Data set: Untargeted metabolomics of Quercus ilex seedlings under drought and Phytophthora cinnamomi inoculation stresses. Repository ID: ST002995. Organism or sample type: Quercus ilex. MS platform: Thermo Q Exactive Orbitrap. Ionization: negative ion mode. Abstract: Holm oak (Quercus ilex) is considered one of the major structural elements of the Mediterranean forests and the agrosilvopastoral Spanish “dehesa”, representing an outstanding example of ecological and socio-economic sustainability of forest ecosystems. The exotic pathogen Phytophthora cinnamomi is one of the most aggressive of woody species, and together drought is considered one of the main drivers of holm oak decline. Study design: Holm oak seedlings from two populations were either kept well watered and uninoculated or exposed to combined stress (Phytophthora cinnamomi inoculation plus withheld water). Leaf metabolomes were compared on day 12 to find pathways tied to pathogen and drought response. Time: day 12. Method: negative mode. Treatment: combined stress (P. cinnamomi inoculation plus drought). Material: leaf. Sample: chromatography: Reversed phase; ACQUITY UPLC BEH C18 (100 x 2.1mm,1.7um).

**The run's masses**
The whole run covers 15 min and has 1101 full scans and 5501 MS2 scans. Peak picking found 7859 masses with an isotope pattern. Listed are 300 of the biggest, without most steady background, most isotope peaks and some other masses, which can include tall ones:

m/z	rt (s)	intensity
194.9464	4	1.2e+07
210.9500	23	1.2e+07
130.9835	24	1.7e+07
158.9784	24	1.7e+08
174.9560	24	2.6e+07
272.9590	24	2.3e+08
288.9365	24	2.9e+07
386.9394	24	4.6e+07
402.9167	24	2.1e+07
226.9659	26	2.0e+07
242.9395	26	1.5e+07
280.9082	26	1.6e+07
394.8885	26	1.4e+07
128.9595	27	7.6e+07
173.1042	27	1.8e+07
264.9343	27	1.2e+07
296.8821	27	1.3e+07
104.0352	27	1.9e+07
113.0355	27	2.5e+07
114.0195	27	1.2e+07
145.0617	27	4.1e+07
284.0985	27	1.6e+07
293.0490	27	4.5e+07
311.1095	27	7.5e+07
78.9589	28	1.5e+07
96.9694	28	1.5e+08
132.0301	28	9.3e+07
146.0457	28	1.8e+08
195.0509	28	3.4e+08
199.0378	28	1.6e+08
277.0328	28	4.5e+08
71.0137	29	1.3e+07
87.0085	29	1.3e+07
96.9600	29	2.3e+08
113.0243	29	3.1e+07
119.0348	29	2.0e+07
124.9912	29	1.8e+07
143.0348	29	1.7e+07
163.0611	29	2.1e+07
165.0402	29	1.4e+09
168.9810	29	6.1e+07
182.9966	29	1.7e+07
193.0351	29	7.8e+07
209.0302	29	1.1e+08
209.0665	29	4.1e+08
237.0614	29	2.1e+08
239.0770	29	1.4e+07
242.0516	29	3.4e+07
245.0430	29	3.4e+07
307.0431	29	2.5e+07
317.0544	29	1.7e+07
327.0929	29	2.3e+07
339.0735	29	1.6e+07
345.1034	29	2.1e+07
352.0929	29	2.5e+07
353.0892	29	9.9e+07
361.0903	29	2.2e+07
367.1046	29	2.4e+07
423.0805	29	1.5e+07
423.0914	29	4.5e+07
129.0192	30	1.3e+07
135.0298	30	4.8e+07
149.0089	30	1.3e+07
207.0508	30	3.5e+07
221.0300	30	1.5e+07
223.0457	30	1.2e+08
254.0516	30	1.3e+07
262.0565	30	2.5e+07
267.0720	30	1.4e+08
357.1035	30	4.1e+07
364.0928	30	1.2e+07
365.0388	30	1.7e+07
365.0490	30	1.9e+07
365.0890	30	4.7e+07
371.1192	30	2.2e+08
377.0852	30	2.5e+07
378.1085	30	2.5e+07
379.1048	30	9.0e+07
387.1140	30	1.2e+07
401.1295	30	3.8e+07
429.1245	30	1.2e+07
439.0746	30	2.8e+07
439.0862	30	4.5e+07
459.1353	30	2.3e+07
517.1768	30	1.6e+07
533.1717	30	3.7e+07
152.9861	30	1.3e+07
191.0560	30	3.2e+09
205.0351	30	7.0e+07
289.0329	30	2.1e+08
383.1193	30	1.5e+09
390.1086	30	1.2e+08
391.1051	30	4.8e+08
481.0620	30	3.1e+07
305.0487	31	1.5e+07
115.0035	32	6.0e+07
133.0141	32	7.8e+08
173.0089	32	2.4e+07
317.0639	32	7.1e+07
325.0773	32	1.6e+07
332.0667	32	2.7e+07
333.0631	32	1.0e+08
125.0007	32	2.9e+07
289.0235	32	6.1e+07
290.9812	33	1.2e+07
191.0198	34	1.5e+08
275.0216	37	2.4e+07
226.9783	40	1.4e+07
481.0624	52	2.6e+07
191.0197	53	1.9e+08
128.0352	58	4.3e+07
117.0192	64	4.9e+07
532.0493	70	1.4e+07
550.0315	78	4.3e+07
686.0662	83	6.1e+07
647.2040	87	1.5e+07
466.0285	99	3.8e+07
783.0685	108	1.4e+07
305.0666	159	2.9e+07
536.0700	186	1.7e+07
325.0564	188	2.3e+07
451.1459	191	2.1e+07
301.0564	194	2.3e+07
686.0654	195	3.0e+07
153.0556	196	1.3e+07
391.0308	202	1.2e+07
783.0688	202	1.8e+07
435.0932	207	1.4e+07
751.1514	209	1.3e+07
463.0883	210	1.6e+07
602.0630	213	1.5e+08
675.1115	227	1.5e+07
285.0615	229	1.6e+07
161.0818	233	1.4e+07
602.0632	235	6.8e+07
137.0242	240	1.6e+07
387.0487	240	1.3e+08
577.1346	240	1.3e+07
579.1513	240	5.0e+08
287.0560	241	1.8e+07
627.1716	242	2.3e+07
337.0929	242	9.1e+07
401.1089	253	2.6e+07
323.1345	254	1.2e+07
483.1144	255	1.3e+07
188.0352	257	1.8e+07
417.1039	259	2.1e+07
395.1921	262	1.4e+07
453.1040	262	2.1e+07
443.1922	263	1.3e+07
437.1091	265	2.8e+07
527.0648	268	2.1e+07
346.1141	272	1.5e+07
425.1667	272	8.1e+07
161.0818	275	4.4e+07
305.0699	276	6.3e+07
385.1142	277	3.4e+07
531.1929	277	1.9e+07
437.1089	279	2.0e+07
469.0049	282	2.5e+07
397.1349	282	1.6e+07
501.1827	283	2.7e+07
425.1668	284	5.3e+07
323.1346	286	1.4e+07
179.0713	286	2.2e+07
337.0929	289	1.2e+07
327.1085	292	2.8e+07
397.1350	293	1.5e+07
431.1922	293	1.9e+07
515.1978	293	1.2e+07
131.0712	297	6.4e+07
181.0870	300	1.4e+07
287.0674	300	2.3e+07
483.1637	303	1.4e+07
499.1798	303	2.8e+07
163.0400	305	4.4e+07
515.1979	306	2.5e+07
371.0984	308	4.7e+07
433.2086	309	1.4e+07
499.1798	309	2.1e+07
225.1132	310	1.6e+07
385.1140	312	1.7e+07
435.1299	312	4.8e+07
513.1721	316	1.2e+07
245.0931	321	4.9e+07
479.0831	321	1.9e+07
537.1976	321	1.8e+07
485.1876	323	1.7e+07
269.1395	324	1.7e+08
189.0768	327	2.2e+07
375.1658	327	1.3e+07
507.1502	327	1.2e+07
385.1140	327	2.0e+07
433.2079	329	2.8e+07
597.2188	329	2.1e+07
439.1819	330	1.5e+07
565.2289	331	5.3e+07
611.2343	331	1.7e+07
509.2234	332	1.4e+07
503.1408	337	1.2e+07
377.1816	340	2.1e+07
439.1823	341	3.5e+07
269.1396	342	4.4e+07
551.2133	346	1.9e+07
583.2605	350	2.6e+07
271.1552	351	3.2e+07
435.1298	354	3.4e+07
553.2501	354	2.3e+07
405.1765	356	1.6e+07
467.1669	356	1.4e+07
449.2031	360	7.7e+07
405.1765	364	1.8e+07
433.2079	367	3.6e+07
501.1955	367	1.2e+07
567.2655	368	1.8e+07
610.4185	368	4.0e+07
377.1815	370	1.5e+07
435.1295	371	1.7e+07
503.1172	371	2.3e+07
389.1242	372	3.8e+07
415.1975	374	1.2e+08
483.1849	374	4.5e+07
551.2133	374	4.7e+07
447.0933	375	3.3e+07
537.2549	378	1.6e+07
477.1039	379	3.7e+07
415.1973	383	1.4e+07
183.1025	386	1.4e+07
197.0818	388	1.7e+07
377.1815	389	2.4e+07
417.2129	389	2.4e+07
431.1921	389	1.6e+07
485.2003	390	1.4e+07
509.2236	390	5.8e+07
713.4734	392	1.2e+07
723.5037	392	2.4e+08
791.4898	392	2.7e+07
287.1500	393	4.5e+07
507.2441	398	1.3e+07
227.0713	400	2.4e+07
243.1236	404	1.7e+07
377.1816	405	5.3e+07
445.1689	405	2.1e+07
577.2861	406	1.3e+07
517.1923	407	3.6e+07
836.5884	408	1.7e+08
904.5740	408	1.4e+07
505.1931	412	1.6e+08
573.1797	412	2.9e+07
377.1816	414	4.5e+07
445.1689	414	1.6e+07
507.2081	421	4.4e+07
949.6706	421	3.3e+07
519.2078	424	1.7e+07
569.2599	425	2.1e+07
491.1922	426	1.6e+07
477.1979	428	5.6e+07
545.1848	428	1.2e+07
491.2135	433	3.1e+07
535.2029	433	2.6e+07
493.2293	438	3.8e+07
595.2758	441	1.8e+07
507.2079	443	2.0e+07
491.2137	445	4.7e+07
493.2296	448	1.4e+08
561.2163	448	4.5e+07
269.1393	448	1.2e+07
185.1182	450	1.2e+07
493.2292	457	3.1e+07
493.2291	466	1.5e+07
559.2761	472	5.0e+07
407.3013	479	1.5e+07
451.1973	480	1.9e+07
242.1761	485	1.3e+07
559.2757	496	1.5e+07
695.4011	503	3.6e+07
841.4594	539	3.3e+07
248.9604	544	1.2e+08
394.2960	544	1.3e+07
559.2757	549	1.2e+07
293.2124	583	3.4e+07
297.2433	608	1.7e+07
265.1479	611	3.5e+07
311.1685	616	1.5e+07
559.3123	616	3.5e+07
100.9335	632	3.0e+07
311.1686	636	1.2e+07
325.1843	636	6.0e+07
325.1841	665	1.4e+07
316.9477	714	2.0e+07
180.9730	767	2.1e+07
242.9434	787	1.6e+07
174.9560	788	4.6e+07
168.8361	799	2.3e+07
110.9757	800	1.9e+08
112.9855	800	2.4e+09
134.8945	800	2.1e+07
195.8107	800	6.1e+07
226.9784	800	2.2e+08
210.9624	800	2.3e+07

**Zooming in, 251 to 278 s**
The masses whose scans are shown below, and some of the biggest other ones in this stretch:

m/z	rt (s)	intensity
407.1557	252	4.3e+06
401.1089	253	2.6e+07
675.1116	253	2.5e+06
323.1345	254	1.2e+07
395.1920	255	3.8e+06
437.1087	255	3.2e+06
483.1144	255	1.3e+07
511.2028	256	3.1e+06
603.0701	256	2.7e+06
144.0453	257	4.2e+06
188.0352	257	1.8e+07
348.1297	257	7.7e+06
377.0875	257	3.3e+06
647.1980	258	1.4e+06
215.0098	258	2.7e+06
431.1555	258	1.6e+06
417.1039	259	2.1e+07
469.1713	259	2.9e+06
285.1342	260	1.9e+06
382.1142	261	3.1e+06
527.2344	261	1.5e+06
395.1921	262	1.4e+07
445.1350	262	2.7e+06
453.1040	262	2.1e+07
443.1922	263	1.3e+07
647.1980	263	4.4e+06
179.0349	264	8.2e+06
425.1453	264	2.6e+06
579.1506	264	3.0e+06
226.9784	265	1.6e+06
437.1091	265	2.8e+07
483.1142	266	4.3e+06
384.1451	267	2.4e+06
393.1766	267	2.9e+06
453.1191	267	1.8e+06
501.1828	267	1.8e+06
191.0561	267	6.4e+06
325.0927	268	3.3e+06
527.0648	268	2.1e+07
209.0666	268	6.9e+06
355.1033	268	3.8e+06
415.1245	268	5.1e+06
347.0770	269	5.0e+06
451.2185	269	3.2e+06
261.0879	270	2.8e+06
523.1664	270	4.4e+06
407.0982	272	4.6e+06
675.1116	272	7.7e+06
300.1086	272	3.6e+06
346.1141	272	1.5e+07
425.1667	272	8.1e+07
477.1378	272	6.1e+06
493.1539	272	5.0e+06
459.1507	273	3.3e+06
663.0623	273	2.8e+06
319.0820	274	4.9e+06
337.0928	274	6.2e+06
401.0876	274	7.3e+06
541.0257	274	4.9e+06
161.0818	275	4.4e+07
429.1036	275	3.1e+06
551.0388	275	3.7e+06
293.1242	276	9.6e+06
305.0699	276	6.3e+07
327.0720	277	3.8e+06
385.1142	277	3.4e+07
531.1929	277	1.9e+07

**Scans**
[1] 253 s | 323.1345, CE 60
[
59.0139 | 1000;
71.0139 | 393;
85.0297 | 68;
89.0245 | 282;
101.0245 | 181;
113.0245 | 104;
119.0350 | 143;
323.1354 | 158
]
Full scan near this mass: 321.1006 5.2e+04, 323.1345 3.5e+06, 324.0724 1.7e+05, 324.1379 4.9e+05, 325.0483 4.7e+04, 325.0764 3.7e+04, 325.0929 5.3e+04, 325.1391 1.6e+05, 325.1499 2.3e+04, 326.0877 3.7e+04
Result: Composition C13H23O9-; not identified further. Confidence 1.00.
Fragment ions: 59.0139 C2H3O2-; 71.0139 C3H3O2-; 85.0297 C4H5O2-; 89.0245 C3H5O3-; 101.0245 C4H5O3-; 113.0245 C5H5O3-; 119.0350 C4H7O4-; 323.1354 C13H23O9- precursor

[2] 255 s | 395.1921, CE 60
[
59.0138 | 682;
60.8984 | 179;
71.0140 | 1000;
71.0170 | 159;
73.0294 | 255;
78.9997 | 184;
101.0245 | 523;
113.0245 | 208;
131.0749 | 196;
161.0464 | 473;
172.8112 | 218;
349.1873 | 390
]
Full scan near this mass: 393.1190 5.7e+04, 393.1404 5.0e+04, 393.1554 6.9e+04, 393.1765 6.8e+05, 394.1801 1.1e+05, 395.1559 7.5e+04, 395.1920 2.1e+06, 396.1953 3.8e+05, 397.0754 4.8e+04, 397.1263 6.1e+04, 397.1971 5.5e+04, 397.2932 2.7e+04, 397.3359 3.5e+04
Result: Composition C17H31O10-; not identified further. Confidence 1.00.
Fragment ions: 59.0138 C2H3O2-; 71.0140 C3H3O2-; 73.0294 C3H5O2-; 101.0245 C4H5O3-; 113.0245 C5H5O3-; 161.0464 C6H9O5-; 349.1873 C16H29O8- (loss of CH2O2)

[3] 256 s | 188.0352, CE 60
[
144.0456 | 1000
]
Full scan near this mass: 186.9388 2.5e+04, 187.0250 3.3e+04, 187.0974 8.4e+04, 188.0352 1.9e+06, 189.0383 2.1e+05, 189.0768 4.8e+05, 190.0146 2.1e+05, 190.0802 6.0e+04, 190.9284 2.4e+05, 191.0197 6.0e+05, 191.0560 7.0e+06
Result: C10H6NO3-; most likely C10H7NO3 as [M-H]-. No structure assigned. Confidence 0.99.
Fragment ions: 144.0456 C9H6NO- (loss of CO2)
Chance of each structure for C10H7NO3 [M-H]-: Kynurenic acid, O=C(O)c1cc(=O)c2ccccc2[nH]1 32%; 5-phenyl-1,2-oxazole-4-carboxylic acid, O=C(O)c1cnoc1-c1ccccc1 14%; 5-phenyl-1,2-oxazole-3-carboxylic acid, O=C(O)c1cc(-c2ccccc2)on1 5%; not listed 49%

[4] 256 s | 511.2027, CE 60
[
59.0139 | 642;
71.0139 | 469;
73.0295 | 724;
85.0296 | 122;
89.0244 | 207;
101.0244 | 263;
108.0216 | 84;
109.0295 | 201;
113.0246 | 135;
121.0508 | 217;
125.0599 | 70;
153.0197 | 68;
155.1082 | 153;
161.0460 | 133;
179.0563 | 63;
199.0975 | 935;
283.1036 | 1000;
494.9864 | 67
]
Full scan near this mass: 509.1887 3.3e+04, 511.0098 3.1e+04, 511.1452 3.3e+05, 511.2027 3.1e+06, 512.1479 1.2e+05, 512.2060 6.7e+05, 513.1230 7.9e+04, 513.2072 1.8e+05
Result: Tentative composition C21H35O14-. Confidence 0.60.
Fragment ions: 59.0139 C2H3O2-; 71.0139 C3H3O2-; 73.0295 C3H5O2-; 85.0296 C4H5O2-; 89.0244 C3H5O3-; 101.0244 C4H5O3-; 109.0295 C6H5O2-; 113.0246 C5H5O3-; 121.0508 C4H9O4-; 125.0599 C7H9O2-; 153.0197 C7H5O4-; 155.1082 C9H15O2-; 161.0460 C6H9O5-; 179.0563 C6H11O6-; 199.0975 C10H15O4-; 283.1036 C10H19O9-

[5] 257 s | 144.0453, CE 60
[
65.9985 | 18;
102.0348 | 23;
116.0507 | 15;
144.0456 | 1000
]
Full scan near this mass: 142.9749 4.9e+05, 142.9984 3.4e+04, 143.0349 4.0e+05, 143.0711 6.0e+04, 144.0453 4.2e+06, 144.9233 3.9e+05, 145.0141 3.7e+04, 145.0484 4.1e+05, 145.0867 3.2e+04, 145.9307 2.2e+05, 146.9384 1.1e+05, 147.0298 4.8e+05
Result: Comes out with scan 3, which has this ion among its fragments, so it may be a piece formed before the scan. Without that clue: C9H6NO-; most likely C9H7NO as [M-H]-. No structure assigned. Confidence 0.99.
Fragment ions: 65.9985 C3NO- (loss of C6H6); 102.0348 C7H4N- (loss of C2H2O); 116.0507 C8H6N- (loss of CO); 144.0456 C9H6NO- precursor
Chance of each structure for C9H7NO [M-H]-: Benzoylacetonitrile, N#CCC(=O)c1ccccc1 29%; 4-Hydroxyquinoline, Oc1ccnc2ccccc12 10%; not listed 61%

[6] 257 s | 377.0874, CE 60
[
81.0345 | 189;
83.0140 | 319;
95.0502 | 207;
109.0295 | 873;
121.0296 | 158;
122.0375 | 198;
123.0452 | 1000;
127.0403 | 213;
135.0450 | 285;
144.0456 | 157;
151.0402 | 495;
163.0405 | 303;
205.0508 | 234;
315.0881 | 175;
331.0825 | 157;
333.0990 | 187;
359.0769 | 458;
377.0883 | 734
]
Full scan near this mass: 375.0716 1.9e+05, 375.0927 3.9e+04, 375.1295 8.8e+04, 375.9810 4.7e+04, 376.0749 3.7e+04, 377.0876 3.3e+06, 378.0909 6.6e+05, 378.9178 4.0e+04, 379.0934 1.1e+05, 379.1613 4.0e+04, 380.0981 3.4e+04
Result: Composition C18H17O9-; not identified further. Confidence 1.00.
Fragment ions: 81.0345 C5H5O-; 83.0140 C4H3O2-; 95.0502 C6H7O-; 109.0295 C6H5O2-; 121.0296 C7H5O2-; 122.0375 C7H6O2-•; 123.0452 C7H7O2-; 127.0403 C6H7O3-; 135.0450 C8H7O2-; 151.0402 C8H7O3-; 163.0405 C9H7O3-; 205.0508 C11H9O4- (loss of C7H8O5); 315.0881 C17H15O6- (loss of CH2O3); 331.0825 C17H15O7- (loss of CH2O2); 333.0990 C17H17O7- (loss of CO2); 359.0769 C18H15O8- (loss of H2O); 377.0883 C18H17O9- precursor

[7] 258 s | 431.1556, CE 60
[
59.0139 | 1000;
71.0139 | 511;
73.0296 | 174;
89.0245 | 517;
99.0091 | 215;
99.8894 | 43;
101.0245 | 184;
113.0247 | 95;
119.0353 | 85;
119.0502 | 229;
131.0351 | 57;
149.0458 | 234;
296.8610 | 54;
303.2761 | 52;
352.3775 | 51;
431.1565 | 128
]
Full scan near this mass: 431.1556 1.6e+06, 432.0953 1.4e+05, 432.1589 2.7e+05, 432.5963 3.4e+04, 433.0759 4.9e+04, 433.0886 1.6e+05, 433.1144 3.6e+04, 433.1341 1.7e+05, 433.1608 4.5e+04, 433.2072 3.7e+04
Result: C19H28O11, seen as [M-H]-. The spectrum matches osmanthuside H, OCC1(O)COC(OCC2OC(OCCc3ccc(O)cc3)C(O)C(O)C2O)C1O (MSI level 2). The spectrum does not separate it from Darendoside A (OCC1OC(OCCc2ccc(O)cc2)C(OC2OCC(O)(CO)C2O)C(O)C1O). Class: Organooxygen compounds.
Fragment ions: 59.0139 C2H3O2-; 71.0139 C3H3O2-; 73.0296 C3H5O2-; 89.0245 C3H5O3-; 99.0091 C4H3O3-; 101.0245 C4H5O3-; 113.0247 C5H5O3-; 119.0353 C4H7O4-; 119.0502 C8H7O-; 131.0351 C5H7O4-; 149.0458 C5H9O5-; 431.1565 C19H27O11- precursor

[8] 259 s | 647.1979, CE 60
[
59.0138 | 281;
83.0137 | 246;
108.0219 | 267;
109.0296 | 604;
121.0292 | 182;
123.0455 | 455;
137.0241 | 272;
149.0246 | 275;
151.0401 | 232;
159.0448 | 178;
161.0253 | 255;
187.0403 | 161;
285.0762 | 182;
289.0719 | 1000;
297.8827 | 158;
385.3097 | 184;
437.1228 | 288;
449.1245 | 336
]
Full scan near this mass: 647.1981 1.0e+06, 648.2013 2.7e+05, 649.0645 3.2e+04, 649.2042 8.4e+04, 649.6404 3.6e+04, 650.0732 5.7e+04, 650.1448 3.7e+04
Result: Tentative composition C31H35O15-. Confidence 0.59.
Fragment ions: 59.0138 C2H3O2-; 83.0137 C4H3O2-; 108.0219 C6H4O2-•; 109.0296 C6H5O2-; 121.0292 C7H5O2-; 123.0455 C7H7O2-; 137.0241 C7H5O3-; 149.0246 C8H5O3-; 151.0401 C8H7O3-; 159.0448 C10H7O2-; 161.0253 C9H5O3-; 187.0403 C11H7O3-; 285.0762 C16H13O5-; 289.0719 C15H13O6-; 449.1245 C25H21O8- (loss of C6H14O7)

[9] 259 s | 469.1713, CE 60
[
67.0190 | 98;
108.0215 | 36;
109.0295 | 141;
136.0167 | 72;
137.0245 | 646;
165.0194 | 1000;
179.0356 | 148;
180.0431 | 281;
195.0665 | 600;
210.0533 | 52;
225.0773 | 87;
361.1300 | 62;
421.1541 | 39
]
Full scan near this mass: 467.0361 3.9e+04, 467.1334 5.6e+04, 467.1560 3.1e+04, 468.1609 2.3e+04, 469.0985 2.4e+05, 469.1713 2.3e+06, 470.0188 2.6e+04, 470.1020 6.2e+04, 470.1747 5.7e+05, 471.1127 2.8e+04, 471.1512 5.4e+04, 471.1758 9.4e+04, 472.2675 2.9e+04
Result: C22H29O11-; most likely C22H30O11 as [M-H]-. No structure assigned. Confidence 0.91.
Fragment ions: 67.0190 C4H3O-; 109.0295 C6H5O2-; 137.0245 C7H5O3-; 165.0194 C8H5O4-; 179.0356 C9H7O4-; 180.0431 C9H8O4-•; 195.0665 C10H11O4-; 225.0773 C11H13O5-; 361.1300 C19H21O7- (loss of C3H8O4)
Chance of each structure for C22H30O11 [M-H]-: COc1cc(C(O)C(CO)Oc2c(OC)cc(C(O)C(O)CO)cc2OC)cc(OC)c1O (in silico) 19%; not listed 81%

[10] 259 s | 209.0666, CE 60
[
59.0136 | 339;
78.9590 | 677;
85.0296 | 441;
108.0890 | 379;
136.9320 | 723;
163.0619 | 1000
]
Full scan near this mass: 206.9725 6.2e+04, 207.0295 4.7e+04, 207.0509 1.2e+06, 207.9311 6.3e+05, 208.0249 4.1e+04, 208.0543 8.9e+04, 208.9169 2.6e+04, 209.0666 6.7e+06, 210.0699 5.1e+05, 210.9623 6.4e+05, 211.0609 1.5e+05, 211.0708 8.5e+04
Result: Composition C7H13O7-; not identified further. Confidence 1.00. Class: Organooxygen compounds.
Fragment ions: 59.0136 C2H3O2- (loss of C5H10O5); 85.0296 C4H5O2- (loss of C3H8O5); 163.0619 C6H11O5- (loss of CH2O2)

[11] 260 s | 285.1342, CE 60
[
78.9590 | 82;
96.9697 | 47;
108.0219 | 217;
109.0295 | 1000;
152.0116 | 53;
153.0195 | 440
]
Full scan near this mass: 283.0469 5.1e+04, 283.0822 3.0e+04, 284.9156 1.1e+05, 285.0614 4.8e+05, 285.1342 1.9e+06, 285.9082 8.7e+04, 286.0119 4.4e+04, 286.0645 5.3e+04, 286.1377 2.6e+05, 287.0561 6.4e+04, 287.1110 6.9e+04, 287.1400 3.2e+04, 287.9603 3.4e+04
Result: Composition C14H21O6-; not identified further. Confidence 0.97.
Fragment ions: 108.0219 C6H4O2-•; 109.0295 C6H5O2- (loss of C8H16O4); 153.0195 C7H5O4- (loss of C7H16O2)

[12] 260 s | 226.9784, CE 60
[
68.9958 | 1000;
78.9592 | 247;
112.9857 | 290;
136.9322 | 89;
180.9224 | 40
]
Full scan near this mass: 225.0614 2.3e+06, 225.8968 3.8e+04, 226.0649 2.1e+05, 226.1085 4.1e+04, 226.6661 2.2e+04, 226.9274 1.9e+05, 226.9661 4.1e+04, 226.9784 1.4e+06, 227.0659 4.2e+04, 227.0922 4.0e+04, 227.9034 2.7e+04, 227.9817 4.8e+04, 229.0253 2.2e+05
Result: Composition C4HF6O4-; not identified further. Confidence 0.98. Class: Carboxylic acids and derivatives.
Fragment ions: 68.9958 CF3- (loss of C3HF3O4); 112.9857 C2F3O2- (loss of C2HF3O2)

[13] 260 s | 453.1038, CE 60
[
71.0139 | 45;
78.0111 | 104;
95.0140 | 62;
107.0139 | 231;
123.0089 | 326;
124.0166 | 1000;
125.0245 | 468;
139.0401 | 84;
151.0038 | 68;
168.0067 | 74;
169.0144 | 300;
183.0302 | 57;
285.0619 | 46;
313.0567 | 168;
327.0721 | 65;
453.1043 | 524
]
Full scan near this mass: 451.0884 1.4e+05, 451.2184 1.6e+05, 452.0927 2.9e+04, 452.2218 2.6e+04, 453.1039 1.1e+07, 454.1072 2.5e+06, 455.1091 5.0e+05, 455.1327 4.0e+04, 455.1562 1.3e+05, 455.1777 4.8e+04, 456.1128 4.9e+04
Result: Composition C20H21O12-; not identified further. Confidence 1.00. Class: Organooxygen compounds.
Fragment ions: 71.0139 C3H3O2-; 95.0140 C5H3O2-; 124.0166 C6H4O3-•; 125.0245 C6H5O3-; 139.0401 C7H7O3-; 169.0144 C7H5O5-; 183.0302 C8H7O5-; 285.0619 C12H13O8- (loss of C8H8O4); 313.0567 C13H13O9- (loss of C7H8O3); 327.0721 C14H15O9- (loss of C6H6O3); 453.1043 C20H21O12- precursor

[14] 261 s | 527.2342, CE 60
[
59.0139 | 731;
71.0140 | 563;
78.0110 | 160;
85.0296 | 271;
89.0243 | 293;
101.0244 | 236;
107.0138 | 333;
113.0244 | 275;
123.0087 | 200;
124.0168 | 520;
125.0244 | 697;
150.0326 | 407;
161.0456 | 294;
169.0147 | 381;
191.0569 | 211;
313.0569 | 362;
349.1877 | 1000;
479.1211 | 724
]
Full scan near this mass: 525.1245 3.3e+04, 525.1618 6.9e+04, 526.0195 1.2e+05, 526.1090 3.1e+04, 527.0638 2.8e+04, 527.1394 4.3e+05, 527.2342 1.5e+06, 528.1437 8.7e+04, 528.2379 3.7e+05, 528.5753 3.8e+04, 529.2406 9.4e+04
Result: Tentative composition C22H39O14-. Confidence 0.79.
Fragment ions: 59.0139 C2H3O2-; 71.0140 C3H3O2-; 85.0296 C4H5O2-; 89.0243 C3H5O3-; 101.0244 C4H5O3-; 113.0244 C5H5O3-; 124.0168 C6H4O3-•; 125.0244 C6H5O3-; 150.0326 C8H6O3-•; 161.0456 C6H9O5-; 169.0147 C7H5O5-; 191.0569 C7H11O6-; 349.1877 C16H29O8- (loss of C6H10O6)

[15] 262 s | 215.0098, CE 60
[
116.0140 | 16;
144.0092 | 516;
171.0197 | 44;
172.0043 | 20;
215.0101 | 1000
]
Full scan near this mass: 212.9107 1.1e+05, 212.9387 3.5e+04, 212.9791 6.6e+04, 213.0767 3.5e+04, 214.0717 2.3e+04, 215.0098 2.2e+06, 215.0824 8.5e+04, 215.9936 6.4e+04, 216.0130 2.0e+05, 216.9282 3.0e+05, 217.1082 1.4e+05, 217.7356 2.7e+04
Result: C10H3N2O4-; most likely C10H4N2O4 as [M-H]-. No structure assigned. Confidence 0.99.
Chance of each structure for C10H4N2O4 [M-H]-: pyrrolo[3,4-f]isoindole-1,3,5,7-tetrone, O=c1[nH]c(=O)c2cc3c(=O)[nH]c(=O)c3cc12 49%; pyrrolo[3,4-e]isoindole-1,3,6,8-tetrone, O=c1[nH]c(=O)c2c1ccc1c(=O)[nH]c(=O)c12 11%; 3,5-diiminofuro[3,4-f][2]benzofuran-1,7-dione, N=c1oc(=O)c2cc3c(=O)oc(=N)c3cc12 4%; not listed 36%

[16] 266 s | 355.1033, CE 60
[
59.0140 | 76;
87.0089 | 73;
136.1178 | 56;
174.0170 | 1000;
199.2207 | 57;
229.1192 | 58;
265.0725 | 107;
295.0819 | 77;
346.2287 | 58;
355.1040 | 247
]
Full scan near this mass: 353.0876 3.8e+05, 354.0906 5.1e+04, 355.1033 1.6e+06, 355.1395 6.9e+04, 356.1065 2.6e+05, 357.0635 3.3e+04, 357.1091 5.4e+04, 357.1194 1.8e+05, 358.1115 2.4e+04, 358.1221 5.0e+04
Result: C16H19O9-; most likely C16H20O9 as [M-H]-. No structure assigned. Confidence 0.76.
Fragment ions: 59.0140 C2H3O2-; 87.0089 C3H3O3-; 174.0170 C6H6O6-•; 265.0725 C13H13O6- (loss of C3H6O3); 295.0819 C14H15O7- (loss of C2H4O2); 355.1040 C16H19O9- precursor

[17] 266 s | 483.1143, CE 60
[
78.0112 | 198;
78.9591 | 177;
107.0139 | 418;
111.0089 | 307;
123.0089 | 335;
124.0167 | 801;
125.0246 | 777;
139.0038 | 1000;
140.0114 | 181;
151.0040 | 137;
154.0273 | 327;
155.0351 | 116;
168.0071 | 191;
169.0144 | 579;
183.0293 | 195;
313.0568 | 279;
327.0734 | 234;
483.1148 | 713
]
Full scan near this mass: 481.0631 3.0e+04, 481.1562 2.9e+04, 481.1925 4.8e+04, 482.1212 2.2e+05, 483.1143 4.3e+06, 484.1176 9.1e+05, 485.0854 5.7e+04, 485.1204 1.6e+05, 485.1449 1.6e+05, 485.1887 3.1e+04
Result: Composition C21H23O13-; not identified further. Confidence 1.00. Class: Organooxygen compounds.
Fragment ions: 111.0089 C5H3O3-; 124.0167 C6H4O3-•; 125.0246 C6H5O3-; 140.0114 C6H4O4-•; 154.0273 C7H6O4-•; 155.0351 C7H7O4-; 168.0071 C7H4O5-•; 169.0144 C7H5O5-; 183.0293 C8H7O5-; 313.0568 C13H13O9- (loss of C8H10O4); 327.0734 C14H15O9- (loss of C7H8O4); 483.1148 C21H23O13- precursor

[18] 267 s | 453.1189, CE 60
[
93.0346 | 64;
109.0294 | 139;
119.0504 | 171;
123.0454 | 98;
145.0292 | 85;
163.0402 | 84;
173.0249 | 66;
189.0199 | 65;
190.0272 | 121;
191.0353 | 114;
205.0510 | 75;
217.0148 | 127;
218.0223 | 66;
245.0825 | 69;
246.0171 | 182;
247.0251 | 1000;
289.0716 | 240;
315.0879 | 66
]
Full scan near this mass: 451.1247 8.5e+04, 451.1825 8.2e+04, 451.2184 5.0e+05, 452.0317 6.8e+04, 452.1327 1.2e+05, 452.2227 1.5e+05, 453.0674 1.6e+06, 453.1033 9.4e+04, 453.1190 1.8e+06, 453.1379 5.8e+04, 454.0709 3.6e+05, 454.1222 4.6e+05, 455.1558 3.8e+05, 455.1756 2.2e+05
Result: C24H21O9-; most likely C24H22O9 as [M-H]-. No structure assigned. Confidence 0.83.
Fragment ions: 93.0346 C6H5O-; 109.0294 C6H5O2-; 119.0504 C8H7O-; 123.0454 C7H7O2-; 145.0292 C9H5O2-; 163.0402 C9H7O3-; 190.0272 C10H6O4-•; 191.0353 C10H7O4-; 205.0510 C11H9O4-; 245.0825 C14H13O4-; 247.0251 C12H7O6-; 289.0716 C15H13O6- (loss of C9H8O3); 315.0879 C17H15O6- (loss of C7H6O3)

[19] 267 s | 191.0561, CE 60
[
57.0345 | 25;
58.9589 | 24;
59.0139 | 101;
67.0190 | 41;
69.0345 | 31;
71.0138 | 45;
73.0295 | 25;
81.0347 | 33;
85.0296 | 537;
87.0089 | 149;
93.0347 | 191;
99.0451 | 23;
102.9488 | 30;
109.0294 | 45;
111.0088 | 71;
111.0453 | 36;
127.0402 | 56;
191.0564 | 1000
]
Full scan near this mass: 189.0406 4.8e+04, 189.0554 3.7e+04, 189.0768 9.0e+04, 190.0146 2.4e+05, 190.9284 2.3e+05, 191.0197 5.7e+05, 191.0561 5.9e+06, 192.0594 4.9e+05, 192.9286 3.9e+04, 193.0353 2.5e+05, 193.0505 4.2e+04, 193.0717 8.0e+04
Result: Level 2: Quinic acid | C7H12O6 | [M-H]- | C1(O)CC(O)(C(=O)O)CC(O)C1O. Belongs to Organic oxygen compounds > Organooxygen compounds.
Fragment ions: 57.0345 C3H5O- (loss of C4H6O5); 59.0139 C2H3O2- acetate or sugar cross-ring ion; 67.0190 C4H3O- (loss of C3H8O5); 69.0345 C4H5O- (loss of C3H6O5); 71.0138 C3H3O2- (loss of C4H8O4); 73.0295 C3H5O2- (loss of C4H6O4); 81.0347 C5H5O- (loss of C2H6O5); 85.0296 C4H5O2- (loss of C3H6O4); 87.0089 C3H3O3- (loss of C4H8O3); 93.0347 C6H5O-; 99.0451 C5H7O2- (loss of C2H4O4); 109.0294 C6H5O2-; 111.0453 C6H7O2- (loss of CH4O4); 127.0402 C6H7O3- (loss of CH2O2 + H2O); 191.0564 C7H11O6- precursor

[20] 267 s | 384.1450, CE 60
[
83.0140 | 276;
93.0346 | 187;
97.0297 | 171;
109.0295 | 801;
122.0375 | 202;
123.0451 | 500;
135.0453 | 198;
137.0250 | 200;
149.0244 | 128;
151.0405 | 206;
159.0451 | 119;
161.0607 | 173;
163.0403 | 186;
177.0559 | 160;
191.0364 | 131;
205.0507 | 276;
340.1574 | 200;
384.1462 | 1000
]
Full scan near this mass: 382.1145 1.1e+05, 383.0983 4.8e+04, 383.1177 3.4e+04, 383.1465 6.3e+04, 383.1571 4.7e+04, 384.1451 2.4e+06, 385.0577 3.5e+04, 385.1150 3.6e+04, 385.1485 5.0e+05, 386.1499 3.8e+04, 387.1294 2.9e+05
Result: C21H22NO6-; most likely C21H23NO6 as [M-H]-. No structure assigned. Confidence 0.87.
Fragment ions: 83.0140 C4H3O2-; 93.0346 C6H5O-; 97.0297 C5H5O2-; 109.0295 C6H5O2-; 122.0375 C7H6O2-•; 123.0451 C7H7O2-; 135.0453 C8H7O2-; 137.0250 C7H5O3-; 149.0244 C8H5O3-; 151.0405 C8H7O3-; 159.0451 C10H7O2-; 161.0607 C10H9O2-; 163.0403 C9H7O3-; 177.0559 C10H9O3-; 205.0507 C11H9O4- (loss of C10H13NO2); 384.1462 C21H22NO6- precursor

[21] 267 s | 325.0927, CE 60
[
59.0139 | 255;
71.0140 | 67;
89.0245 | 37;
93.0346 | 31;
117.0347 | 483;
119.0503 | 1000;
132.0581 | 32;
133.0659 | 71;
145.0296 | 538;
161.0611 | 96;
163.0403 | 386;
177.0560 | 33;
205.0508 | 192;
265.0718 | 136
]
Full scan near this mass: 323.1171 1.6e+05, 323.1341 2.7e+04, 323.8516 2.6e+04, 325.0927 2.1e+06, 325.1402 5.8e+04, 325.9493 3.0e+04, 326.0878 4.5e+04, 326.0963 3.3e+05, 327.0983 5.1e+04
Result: Composition C15H17O8-; not identified further. Confidence 1.00. Class: Cinnamic acids and derivatives.
Fragment ions: 59.0139 C2H3O2-; 71.0140 C3H3O2-; 117.0347 C8H5O-; 119.0503 C8H7O-; 133.0659 C9H9O- (loss of C6H8O7); 145.0296 C9H5O2- (loss of C6H12O6); 161.0611 C10H9O2- (loss of C5H8O6); 163.0403 C9H7O3- (loss of C6H10O5); 205.0508 C11H9O4- (loss of C4H8O4); 265.0718 C13H13O6- (loss of C2H4O2)

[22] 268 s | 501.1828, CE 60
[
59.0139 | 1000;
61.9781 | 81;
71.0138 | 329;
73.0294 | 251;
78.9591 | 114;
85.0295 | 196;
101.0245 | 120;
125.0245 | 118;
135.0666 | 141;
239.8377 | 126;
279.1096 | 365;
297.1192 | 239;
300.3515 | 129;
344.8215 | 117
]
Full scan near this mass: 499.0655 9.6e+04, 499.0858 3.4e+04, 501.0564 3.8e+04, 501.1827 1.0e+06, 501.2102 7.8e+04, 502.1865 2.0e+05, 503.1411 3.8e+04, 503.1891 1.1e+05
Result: Composition C19H33O15-; not identified further. Confidence 0.93.
Fragment ions: 59.0139 C2H3O2-; 71.0138 C3H3O2-; 73.0294 C3H5O2-; 85.0295 C4H5O2-; 101.0245 C4H5O3-; 125.0245 C6H5O3-; 135.0666 C5H11O4-; 279.1096 C11H19O8-; 297.1192 C11H21O9-

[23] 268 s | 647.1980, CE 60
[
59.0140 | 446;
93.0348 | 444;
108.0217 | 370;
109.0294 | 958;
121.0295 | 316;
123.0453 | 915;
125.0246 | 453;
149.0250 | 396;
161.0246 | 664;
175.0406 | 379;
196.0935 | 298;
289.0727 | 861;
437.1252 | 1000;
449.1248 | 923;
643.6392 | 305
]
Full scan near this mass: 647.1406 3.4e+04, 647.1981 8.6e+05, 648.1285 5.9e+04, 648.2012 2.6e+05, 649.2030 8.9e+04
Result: Tentative composition C31H35O15-. Confidence 0.61.
Fragment ions: 59.0140 C2H3O2-; 93.0348 C6H5O-; 108.0217 C6H4O2-•; 109.0294 C6H5O2-; 121.0295 C7H5O2-; 123.0453 C7H7O2-; 125.0246 C6H5O3-; 149.0250 C8H5O3-; 161.0246 C9H5O3-; 175.0406 C10H7O3-; 289.0727 C15H13O6-; 437.1252 C24H21O8-; 449.1248 C25H21O8- (loss of C6H14O7)

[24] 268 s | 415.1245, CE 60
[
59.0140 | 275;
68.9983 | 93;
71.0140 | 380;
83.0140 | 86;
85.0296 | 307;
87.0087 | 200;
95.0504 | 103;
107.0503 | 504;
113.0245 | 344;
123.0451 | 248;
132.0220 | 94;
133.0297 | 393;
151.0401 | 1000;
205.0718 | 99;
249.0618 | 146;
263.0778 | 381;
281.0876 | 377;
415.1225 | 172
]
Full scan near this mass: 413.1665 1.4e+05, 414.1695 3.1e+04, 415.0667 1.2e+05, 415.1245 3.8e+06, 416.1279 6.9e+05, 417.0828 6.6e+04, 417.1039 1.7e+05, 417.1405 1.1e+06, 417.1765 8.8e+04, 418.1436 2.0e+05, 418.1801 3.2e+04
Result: Composition C18H23O11-; not identified further. Confidence 0.99.
Fragment ions: 59.0140 C2H3O2-; 68.9983 C3HO2-; 71.0140 C3H3O2-; 83.0140 C4H3O2-; 85.0296 C4H5O2-; 87.0087 C3H3O3-; 95.0504 C6H7O-; 107.0503 C7H7O-; 113.0245 C5H5O3-; 123.0451 C7H7O2-; 133.0297 C8H5O2-; 151.0401 C8H7O3-; 205.0718 C8H13O6-; 249.0618 C9H13O8- (loss of C9H10O3); 263.0778 C10H15O8- (loss of C8H8O3); 281.0876 C10H17O9- (loss of C8H6O2); 415.1225 C18H23O11- precursor

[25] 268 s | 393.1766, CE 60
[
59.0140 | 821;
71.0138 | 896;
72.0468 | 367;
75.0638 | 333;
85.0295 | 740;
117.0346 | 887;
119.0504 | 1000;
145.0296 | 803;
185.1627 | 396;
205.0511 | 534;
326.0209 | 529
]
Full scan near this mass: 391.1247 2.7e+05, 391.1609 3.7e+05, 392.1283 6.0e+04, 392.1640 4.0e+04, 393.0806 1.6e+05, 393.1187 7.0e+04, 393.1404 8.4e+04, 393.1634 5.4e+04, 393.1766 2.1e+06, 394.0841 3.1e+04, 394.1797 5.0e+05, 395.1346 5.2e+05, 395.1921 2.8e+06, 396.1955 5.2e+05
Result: Tentative composition C17H29O10-. Confidence 0.51.
Fragment ions: 59.0140 C2H3O2-; 71.0138 C3H3O2-; 85.0295 C4H5O2-; 117.0346 C8H5O-; 119.0504 C8H7O-; 145.0296 C9H5O2-; 205.0511 C11H9O4-

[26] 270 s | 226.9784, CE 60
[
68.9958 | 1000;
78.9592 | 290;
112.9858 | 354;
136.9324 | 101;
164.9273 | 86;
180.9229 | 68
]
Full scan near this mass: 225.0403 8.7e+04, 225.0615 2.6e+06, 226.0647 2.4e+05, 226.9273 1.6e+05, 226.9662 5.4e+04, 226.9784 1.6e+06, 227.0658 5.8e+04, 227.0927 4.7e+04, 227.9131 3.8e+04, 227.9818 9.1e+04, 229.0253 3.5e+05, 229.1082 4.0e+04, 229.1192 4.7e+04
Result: Composition C4HF6O4-; not identified further. Confidence 0.98. Class: Carboxylic acids and derivatives.
Fragment ions: 68.9958 CF3- (loss of C3HF3O4); 112.9858 C2F3O2- (loss of C2HF3O2)

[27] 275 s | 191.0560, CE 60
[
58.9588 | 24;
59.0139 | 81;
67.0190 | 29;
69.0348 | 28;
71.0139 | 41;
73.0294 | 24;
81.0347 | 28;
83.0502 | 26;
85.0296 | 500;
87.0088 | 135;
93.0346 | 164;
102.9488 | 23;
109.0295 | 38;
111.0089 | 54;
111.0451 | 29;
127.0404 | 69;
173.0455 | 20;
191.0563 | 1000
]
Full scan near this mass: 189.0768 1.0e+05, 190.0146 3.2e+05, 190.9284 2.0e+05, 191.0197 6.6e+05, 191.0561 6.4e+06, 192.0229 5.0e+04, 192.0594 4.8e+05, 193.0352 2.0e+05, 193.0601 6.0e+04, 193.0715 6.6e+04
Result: Neutral formula C7H12O6 ([M-H]-); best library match Quinic acid, SMILES O=C(O)C1(O)CC(O)C(O)C(O)C1. Compound class: Organic oxygen compounds / Organooxygen compounds.
Fragment ions: 59.0139 C2H3O2- acetate or sugar cross-ring ion; 67.0190 C4H3O- (loss of C3H8O5); 69.0348 C4H5O- (loss of C3H6O5); 71.0139 C3H3O2- (loss of C4H8O4); 73.0294 C3H5O2- (loss of C4H6O4); 81.0347 C5H5O- (loss of C2H6O5); 83.0502 C5H7O- (loss of C2H4O5); 85.0296 C4H5O2- (loss of C3H6O4); 87.0088 C3H3O3- (loss of C4H8O3); 93.0346 C6H5O-; 109.0295 C6H5O2-; 111.0451 C6H7O2- (loss of CH4O4); 127.0404 C6H7O3- (loss of CH2O2 + H2O); 173.0455 C7H9O5- (loss of H2O); 191.0563 C7H11O6- precursor

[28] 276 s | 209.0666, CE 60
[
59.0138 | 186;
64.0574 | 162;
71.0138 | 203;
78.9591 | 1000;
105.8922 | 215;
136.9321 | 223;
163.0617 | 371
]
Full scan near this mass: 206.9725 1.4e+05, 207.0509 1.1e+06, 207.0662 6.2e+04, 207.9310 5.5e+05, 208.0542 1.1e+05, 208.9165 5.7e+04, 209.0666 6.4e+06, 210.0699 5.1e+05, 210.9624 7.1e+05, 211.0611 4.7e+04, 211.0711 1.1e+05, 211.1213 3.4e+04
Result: Composition C7H13O7-; not identified further. A better scan would help confirm this. Much of the strong signal is not assigned to this ion.

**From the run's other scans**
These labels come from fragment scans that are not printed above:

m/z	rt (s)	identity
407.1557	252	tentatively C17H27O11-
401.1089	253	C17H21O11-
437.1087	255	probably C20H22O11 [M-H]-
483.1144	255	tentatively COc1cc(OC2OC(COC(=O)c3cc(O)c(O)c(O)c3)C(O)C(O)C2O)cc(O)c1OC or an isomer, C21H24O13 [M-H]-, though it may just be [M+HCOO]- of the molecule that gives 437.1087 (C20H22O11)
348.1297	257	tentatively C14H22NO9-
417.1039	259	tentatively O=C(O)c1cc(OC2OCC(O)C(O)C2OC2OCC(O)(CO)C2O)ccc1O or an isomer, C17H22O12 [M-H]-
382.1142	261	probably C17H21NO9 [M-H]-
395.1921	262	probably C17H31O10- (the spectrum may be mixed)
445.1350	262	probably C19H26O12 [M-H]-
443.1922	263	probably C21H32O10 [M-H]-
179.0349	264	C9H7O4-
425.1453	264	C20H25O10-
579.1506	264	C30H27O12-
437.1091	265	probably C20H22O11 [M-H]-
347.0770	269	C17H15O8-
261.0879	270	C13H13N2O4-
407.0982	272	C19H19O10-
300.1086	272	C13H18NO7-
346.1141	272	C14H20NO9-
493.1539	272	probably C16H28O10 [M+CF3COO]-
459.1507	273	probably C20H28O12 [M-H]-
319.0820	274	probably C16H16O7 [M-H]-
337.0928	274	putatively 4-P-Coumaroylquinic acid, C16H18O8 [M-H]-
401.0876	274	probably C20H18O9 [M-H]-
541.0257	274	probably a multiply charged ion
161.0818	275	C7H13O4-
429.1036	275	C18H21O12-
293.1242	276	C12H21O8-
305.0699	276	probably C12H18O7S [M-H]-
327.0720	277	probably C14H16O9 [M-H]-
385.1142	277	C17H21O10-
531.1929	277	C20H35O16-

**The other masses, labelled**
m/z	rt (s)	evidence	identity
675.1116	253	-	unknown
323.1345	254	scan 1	C13H23O9-
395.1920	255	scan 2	C17H31O10-
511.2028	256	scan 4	tentatively C21H35O14-
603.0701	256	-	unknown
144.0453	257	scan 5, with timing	C9H6NO-, probably an in-source fragment of the molecule that gives 188.0352 (C10H7NO3)
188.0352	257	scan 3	probably C10H7NO3 [M-H]-
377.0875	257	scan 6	C18H17O9-
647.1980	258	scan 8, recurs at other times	tentatively C31H35O15- (perhaps background, or a peak's tail)
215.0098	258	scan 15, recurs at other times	probably C10H4N2O4 [M-H]- (perhaps background, or a peak's tail)
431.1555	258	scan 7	putatively osmanthuside H or an isomer, C19H28O11 [M-H]-
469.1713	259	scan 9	probably C22H30O11 [M-H]-
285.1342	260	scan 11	C14H21O6-
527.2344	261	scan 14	tentatively C22H39O14-
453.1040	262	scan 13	C20H21O12-
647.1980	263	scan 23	tentatively C31H35O15-
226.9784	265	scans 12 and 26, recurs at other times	C4HF6O4- (perhaps background, or a peak's tail)
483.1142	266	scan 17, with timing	probably [M+HCOO]- of the molecule that gives 437.1091 (C20H22O11)
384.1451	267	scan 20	probably C21H23NO6 [M-H]-
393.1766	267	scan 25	tentatively C17H29O10-
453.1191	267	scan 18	probably C24H22O9 [M-H]-
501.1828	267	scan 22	C19H33O15-
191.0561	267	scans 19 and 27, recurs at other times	putatively Quinic acid, C7H12O6 [M-H]- (perhaps background, or a peak's tail)
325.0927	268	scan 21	C15H17O8-
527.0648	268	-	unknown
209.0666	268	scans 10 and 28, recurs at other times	C7H13O7- (perhaps background, or a peak's tail)
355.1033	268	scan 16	probably C16H20O9 [M-H]-
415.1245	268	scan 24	C18H23O11-
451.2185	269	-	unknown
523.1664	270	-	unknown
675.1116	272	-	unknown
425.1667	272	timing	probably [M+HCOO]- of the molecule that gives 493.1539 (C16H28O10)
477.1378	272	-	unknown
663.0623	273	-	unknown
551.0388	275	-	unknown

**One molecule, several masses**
- At 257 s, 2 masses probably come from one molecule, C10H7NO3: 188.0352 [M-H]- and 144.0453 fragment.
- At 265 s, 2 masses probably come from one molecule, C20H22O11: 437.1091 [M-H]- and 483.1142 [M+HCOO]-.
- At 272 s, 2 masses probably come from one molecule, C16H28O10: 493.1539 [M+CF3COO]- and 425.1667 [M+HCOO]-.